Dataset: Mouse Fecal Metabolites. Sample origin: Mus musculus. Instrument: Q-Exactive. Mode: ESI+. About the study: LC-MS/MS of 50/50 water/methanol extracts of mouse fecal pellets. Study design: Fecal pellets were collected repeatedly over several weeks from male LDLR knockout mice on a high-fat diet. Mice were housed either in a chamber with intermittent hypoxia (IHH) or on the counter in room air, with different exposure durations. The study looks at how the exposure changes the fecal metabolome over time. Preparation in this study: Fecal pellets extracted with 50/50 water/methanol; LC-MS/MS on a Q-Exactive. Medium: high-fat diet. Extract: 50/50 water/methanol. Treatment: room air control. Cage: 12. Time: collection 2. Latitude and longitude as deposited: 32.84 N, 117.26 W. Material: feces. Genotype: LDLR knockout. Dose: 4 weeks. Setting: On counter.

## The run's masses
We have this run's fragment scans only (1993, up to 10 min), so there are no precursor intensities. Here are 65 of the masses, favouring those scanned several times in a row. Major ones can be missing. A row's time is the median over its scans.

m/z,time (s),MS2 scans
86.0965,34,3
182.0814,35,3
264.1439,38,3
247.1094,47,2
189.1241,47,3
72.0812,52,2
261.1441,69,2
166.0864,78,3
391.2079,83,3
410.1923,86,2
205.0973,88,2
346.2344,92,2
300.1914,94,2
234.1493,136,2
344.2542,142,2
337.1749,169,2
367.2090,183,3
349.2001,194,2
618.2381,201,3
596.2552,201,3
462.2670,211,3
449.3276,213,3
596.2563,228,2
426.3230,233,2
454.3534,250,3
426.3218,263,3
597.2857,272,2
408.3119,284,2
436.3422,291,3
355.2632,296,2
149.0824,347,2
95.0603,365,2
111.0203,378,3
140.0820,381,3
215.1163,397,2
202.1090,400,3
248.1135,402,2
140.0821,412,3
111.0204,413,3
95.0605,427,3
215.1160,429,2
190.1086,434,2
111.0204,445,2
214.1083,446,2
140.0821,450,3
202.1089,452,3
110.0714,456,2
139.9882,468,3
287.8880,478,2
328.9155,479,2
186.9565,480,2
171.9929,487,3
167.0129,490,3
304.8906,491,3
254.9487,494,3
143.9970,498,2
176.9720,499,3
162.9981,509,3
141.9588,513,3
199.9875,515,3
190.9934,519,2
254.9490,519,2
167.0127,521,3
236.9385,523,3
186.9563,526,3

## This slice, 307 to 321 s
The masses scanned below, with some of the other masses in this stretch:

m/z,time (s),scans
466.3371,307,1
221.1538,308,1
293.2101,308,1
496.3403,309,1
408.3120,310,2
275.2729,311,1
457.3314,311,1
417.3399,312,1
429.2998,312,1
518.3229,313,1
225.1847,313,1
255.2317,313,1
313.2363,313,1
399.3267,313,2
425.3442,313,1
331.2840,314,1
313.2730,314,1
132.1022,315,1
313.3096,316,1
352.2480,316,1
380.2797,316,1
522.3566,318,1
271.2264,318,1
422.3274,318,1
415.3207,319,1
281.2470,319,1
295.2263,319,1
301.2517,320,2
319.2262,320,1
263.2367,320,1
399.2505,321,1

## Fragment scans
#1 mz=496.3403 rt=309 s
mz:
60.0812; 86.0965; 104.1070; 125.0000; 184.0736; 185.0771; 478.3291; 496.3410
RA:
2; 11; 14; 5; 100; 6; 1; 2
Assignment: [M+H]+ of LPC 16:0, C24H50NO7P (rule-based lipid annotation).
Fragment ions:
- m/z 496.3410 precursor
- m/z 184.0736 C5H15NO4P+
- m/z 125.0000 C2H6O4P+
- m/z 104.1070 C5H14NO+
- m/z 86.0965 C5H12N+

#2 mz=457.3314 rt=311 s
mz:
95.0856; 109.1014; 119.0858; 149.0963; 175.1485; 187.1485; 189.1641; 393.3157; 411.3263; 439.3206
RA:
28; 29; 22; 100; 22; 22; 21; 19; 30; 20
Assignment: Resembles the [M+H]+ spectrum of Betulonic acid (C=C(C)C1CCC2(C(=O)O)CCC3(C)C(CCC4C5(C)CCC(=O)C(C)(C)C5CCC43C)C12, m/z 455.3520); the precursor differs by +O -CH2. Ion C29H45O4+, neutral C29H44O4. Treat the relationship as a lead only.
Fragment ions:
- m/z 439.3206 C29H43O3+
- m/z 411.3263 C28H43O2+
- m/z 393.3157 C28H41O+
- m/z 189.1641 C14H21+
- m/z 187.1485 C14H19+
- m/z 175.1485 C13H19+
- m/z 149.0963 C10H13O+
- m/z 119.0858 C9H11+
- m/z 109.1014 C8H13+
- m/z 95.0856 C7H11+

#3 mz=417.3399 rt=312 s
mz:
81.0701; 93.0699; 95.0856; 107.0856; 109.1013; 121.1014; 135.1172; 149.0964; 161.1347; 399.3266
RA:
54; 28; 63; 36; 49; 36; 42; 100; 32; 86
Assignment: The ion is C27H45O3+.
Fragment ions:
- m/z 399.3266 C27H43O2+
- m/z 149.0964 C10H13O+
- m/z 135.1172 C10H15+
- m/z 121.1014 C9H13+
- m/z 109.1013 C8H13+
- m/z 107.0856 C8H11+
- m/z 95.0856 C7H11+
- m/z 93.0699 C7H9+
- m/z 81.0701 C6H9+

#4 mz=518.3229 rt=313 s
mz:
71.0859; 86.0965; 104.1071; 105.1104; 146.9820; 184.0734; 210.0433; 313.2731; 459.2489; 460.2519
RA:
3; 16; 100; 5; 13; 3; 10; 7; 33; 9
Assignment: Appears at about the same time as scan 1, and the two masses fit one molecule, C24H50NO7P, as [M+H]+ there and [M+Na]+ here. C24H50NO7P, seen as [M+Na]+: LPC 16:0. (lysophosphatidylcholine).
Fragment ions:
- m/z 459.2489 C21H41NaO7P+
- m/z 313.2731 C19H37O3+
- m/z 146.9820 C2H5NaO4P+
- m/z 104.1071 C5H14NO+
- m/z 86.0965 C5H12N+
- m/z 71.0859 C5H11+

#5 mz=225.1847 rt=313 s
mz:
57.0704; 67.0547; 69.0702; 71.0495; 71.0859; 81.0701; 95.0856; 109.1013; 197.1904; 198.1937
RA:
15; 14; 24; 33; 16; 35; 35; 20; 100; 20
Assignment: The ion is C14H25O2+. Likely class: Fatty Acyls.
Fragment ions:
- m/z 197.1904 C13H25O+
- m/z 109.1013 C8H13+
- m/z 95.0856 C7H11+
- m/z 81.0701 C6H9+
- m/z 71.0859 C5H11+
- m/z 71.0495 C4H7O+
- m/z 69.0702 C5H9+
- m/z 67.0547 C5H7+
- m/z 57.0704 C4H9+

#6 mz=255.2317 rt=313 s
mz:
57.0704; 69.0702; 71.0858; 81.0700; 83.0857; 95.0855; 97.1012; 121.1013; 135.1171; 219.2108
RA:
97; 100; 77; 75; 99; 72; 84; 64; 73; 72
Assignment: The ion is C16H31O2+. Likely class: Fatty Acyls.
Fragment ions:
- m/z 219.2108 C16H27+
- m/z 135.1171 C10H15+
- m/z 121.1013 C9H13+
- m/z 97.1012 C7H13+
- m/z 95.0855 C7H11+
- m/z 83.0857 C6H11+
- m/z 81.0700 C6H9+
- m/z 71.0858 C5H11+
- m/z 69.0702 C5H9+
- m/z 57.0704 C4H9+

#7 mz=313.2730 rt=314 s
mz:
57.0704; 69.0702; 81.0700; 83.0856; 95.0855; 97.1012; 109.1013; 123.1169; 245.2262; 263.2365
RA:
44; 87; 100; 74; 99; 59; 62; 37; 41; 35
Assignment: The ion is C19H37O3+. Likely class: Fatty Acyls.
Fragment ions:
- m/z 263.2365 C18H31O+
- m/z 245.2262 C18H29+
- m/z 123.1169 C9H15+
- m/z 109.1013 C8H13+
- m/z 97.1012 C7H13+
- m/z 95.0855 C7H11+
- m/z 83.0856 C6H11+
- m/z 81.0700 C6H9+
- m/z 69.0702 C5H9+
- m/z 57.0704 C4H9+

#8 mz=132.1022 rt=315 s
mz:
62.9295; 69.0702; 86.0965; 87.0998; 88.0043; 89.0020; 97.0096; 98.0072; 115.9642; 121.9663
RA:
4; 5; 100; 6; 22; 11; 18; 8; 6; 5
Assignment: Likely formula C6H13NO2 ([M+H]+, ion C6H14NO2+). Likely class: Carboxylic acids and derivatives.
Fragment ions:
- m/z 86.0965 C5H12N+
- m/z 69.0702 C5H9+
Ranked candidates for C6H13NO2 [M+H]+:
- Leucine, CC(C)CC(N)C(=O)O 0.13
- Isoleucine, CCC(C)C(N)C(=O)O 0.06
- Norleucine, CCCCC(N)C(=O)O 0.04
- not listed 0.77

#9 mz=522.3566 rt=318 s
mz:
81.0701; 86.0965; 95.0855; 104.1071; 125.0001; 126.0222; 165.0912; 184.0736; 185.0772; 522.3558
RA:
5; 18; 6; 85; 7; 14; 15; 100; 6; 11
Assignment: Lipid: LPC 18:1 (C26H52NO7P, [M+H]+).
Fragment ions:
- m/z 522.3558 precursor
- m/z 184.0736 C5H15NO4P+
- m/z 165.0912 C10H13O2+
- m/z 125.0001 C2H6O4P+
- m/z 104.1071 C5H14NO+
- m/z 95.0855 C7H11+
- m/z 86.0965 C5H12N+
- m/z 81.0701 C6H9+

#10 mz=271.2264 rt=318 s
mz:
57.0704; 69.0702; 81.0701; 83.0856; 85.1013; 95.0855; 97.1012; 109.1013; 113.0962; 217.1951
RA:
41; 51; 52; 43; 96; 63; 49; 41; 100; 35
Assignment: Likely formula C16H30O3 ([M+H]+, ion C16H31O3+).
Fragment ions:
- m/z 217.1951 C16H25+
- m/z 113.0962 C7H13O+
- m/z 109.1013 C8H13+
- m/z 97.1012 C7H13+
- m/z 95.0855 C7H11+
- m/z 85.1013 C6H13+
- m/z 83.0856 C6H11+
- m/z 81.0701 C6H9+
- m/z 69.0702 C5H9+
- m/z 57.0704 C4H9+

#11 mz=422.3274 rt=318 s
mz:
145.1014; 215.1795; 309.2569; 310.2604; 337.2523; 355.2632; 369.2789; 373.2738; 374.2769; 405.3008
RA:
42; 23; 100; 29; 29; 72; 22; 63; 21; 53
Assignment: [M+NH4]+ of C25H40O4: methyl (3alpha)-3-hydroxy-12-oxocholan-24-oate, COC(=O)CCC(C)C1CCC2C3CCC4CC(O)CCC4(C)C3CC(=O)C12C, or an isomer much like it. Likely class: Steroids and steroid derivatives.
Fragment ions:
- m/z 405.3008 C25H41O4+
- m/z 373.2738 C24H37O3+
- m/z 369.2789 C25H37O2+
- m/z 355.2632 C24H35O2+
- m/z 337.2523 C24H33O+
- m/z 309.2569 C23H33+
- m/z 215.1795 C16H23+
- m/z 145.1014 C11H13+
Ranked candidates for C25H40O4 [M+NH4]+:
- methyl (3alpha)-3-hydroxy-12-oxocholan-24-oate, COC(=O)CCC(C)C1CCC2C3CCC4CC(O)CCC4(C)C3CC(=O)C12C 0.35
- COC1CCC2(C)C(CCC3C2CC(=O)C2(C)C(C(C)CCC(=O)O)CCC32)C1 0.09
- COC(=O)CCC(C)C1CCC2C3CCC4CCCCC4(C)C3C(O)C(=O)C12C 0.03
- not listed 0.53

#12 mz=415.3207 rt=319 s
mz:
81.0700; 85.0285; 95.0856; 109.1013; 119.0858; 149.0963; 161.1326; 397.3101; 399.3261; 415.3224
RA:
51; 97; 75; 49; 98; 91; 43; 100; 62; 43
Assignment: The ion is C27H43O3+. Likely class: Steroids and steroid derivatives.
Fragment ions:
- m/z 415.3224 precursor
- m/z 397.3101 C27H41O2+
- m/z 161.1326 C12H17+
- m/z 149.0963 C10H13O+
- m/z 119.0858 C9H11+
- m/z 109.1013 C8H13+
- m/z 95.0856 C7H11+
- m/z 85.0285 C4H5O2+
- m/z 81.0700 C6H9+

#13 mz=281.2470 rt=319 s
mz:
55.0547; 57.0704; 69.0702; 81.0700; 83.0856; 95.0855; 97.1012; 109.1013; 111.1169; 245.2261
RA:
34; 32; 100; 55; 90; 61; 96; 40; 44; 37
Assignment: The ion is C18H33O2+. Likely class: Fatty Acyls.
Fragment ions:
- m/z 245.2261 C18H29+
- m/z 111.1169 C8H15+
- m/z 109.1013 C8H13+
- m/z 97.1012 C7H13+
- m/z 95.0855 C7H11+
- m/z 83.0856 C6H11+
- m/z 81.0700 C6H9+
- m/z 69.0702 C5H9+
- m/z 57.0704 C4H9+
- m/z 55.0547 C4H7+

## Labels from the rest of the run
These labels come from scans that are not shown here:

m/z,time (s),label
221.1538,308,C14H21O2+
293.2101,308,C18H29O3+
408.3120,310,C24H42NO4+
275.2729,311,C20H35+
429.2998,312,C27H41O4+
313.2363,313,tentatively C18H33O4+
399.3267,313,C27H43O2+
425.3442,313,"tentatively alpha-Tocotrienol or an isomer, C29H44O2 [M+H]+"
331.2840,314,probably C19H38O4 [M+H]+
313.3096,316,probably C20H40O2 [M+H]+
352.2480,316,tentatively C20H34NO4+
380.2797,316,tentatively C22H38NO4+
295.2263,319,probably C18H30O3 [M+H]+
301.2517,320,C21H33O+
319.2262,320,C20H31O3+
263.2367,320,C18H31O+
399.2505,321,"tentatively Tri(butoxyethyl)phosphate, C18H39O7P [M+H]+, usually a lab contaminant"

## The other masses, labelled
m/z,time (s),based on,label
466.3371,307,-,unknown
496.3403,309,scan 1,"LPC 16:0, C24H50NO7P [M+H]+"
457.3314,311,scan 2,probably C29H44O4 [M+H]+
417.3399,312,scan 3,C27H45O3+
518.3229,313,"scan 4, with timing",probably [M+Na]+ of the molecule that gives 496.3403 (LPC 16:0)
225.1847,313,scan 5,C14H25O2+
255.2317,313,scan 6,C16H31O2+
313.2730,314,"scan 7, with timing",probably [M+H-H2O]+ of the molecule that gives 331.2840 (C19H38O4)
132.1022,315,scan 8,probably C6H13NO2 [M+H]+
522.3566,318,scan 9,"LPC 18:1, C26H52NO7P [M+H]+"
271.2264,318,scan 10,probably C16H30O3 [M+H]+
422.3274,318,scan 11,"methyl (3alpha)-3-hydroxy-12-oxocholan-24-oate or an isomer, C25H40O4 [M+NH4]+"
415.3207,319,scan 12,C27H43O3+
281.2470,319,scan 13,C18H33O2+

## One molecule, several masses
- At 309 s, 2 masses probably come from one molecule, LPC 16:0 (C24H50NO7P): 496.3403 [M+H]+ and 518.3229 [M+Na]+.
- At 314 s, 2 masses probably come from one molecule, C19H38O4: 331.2840 [M+H]+ and 313.2730 [M+H-H2O]+.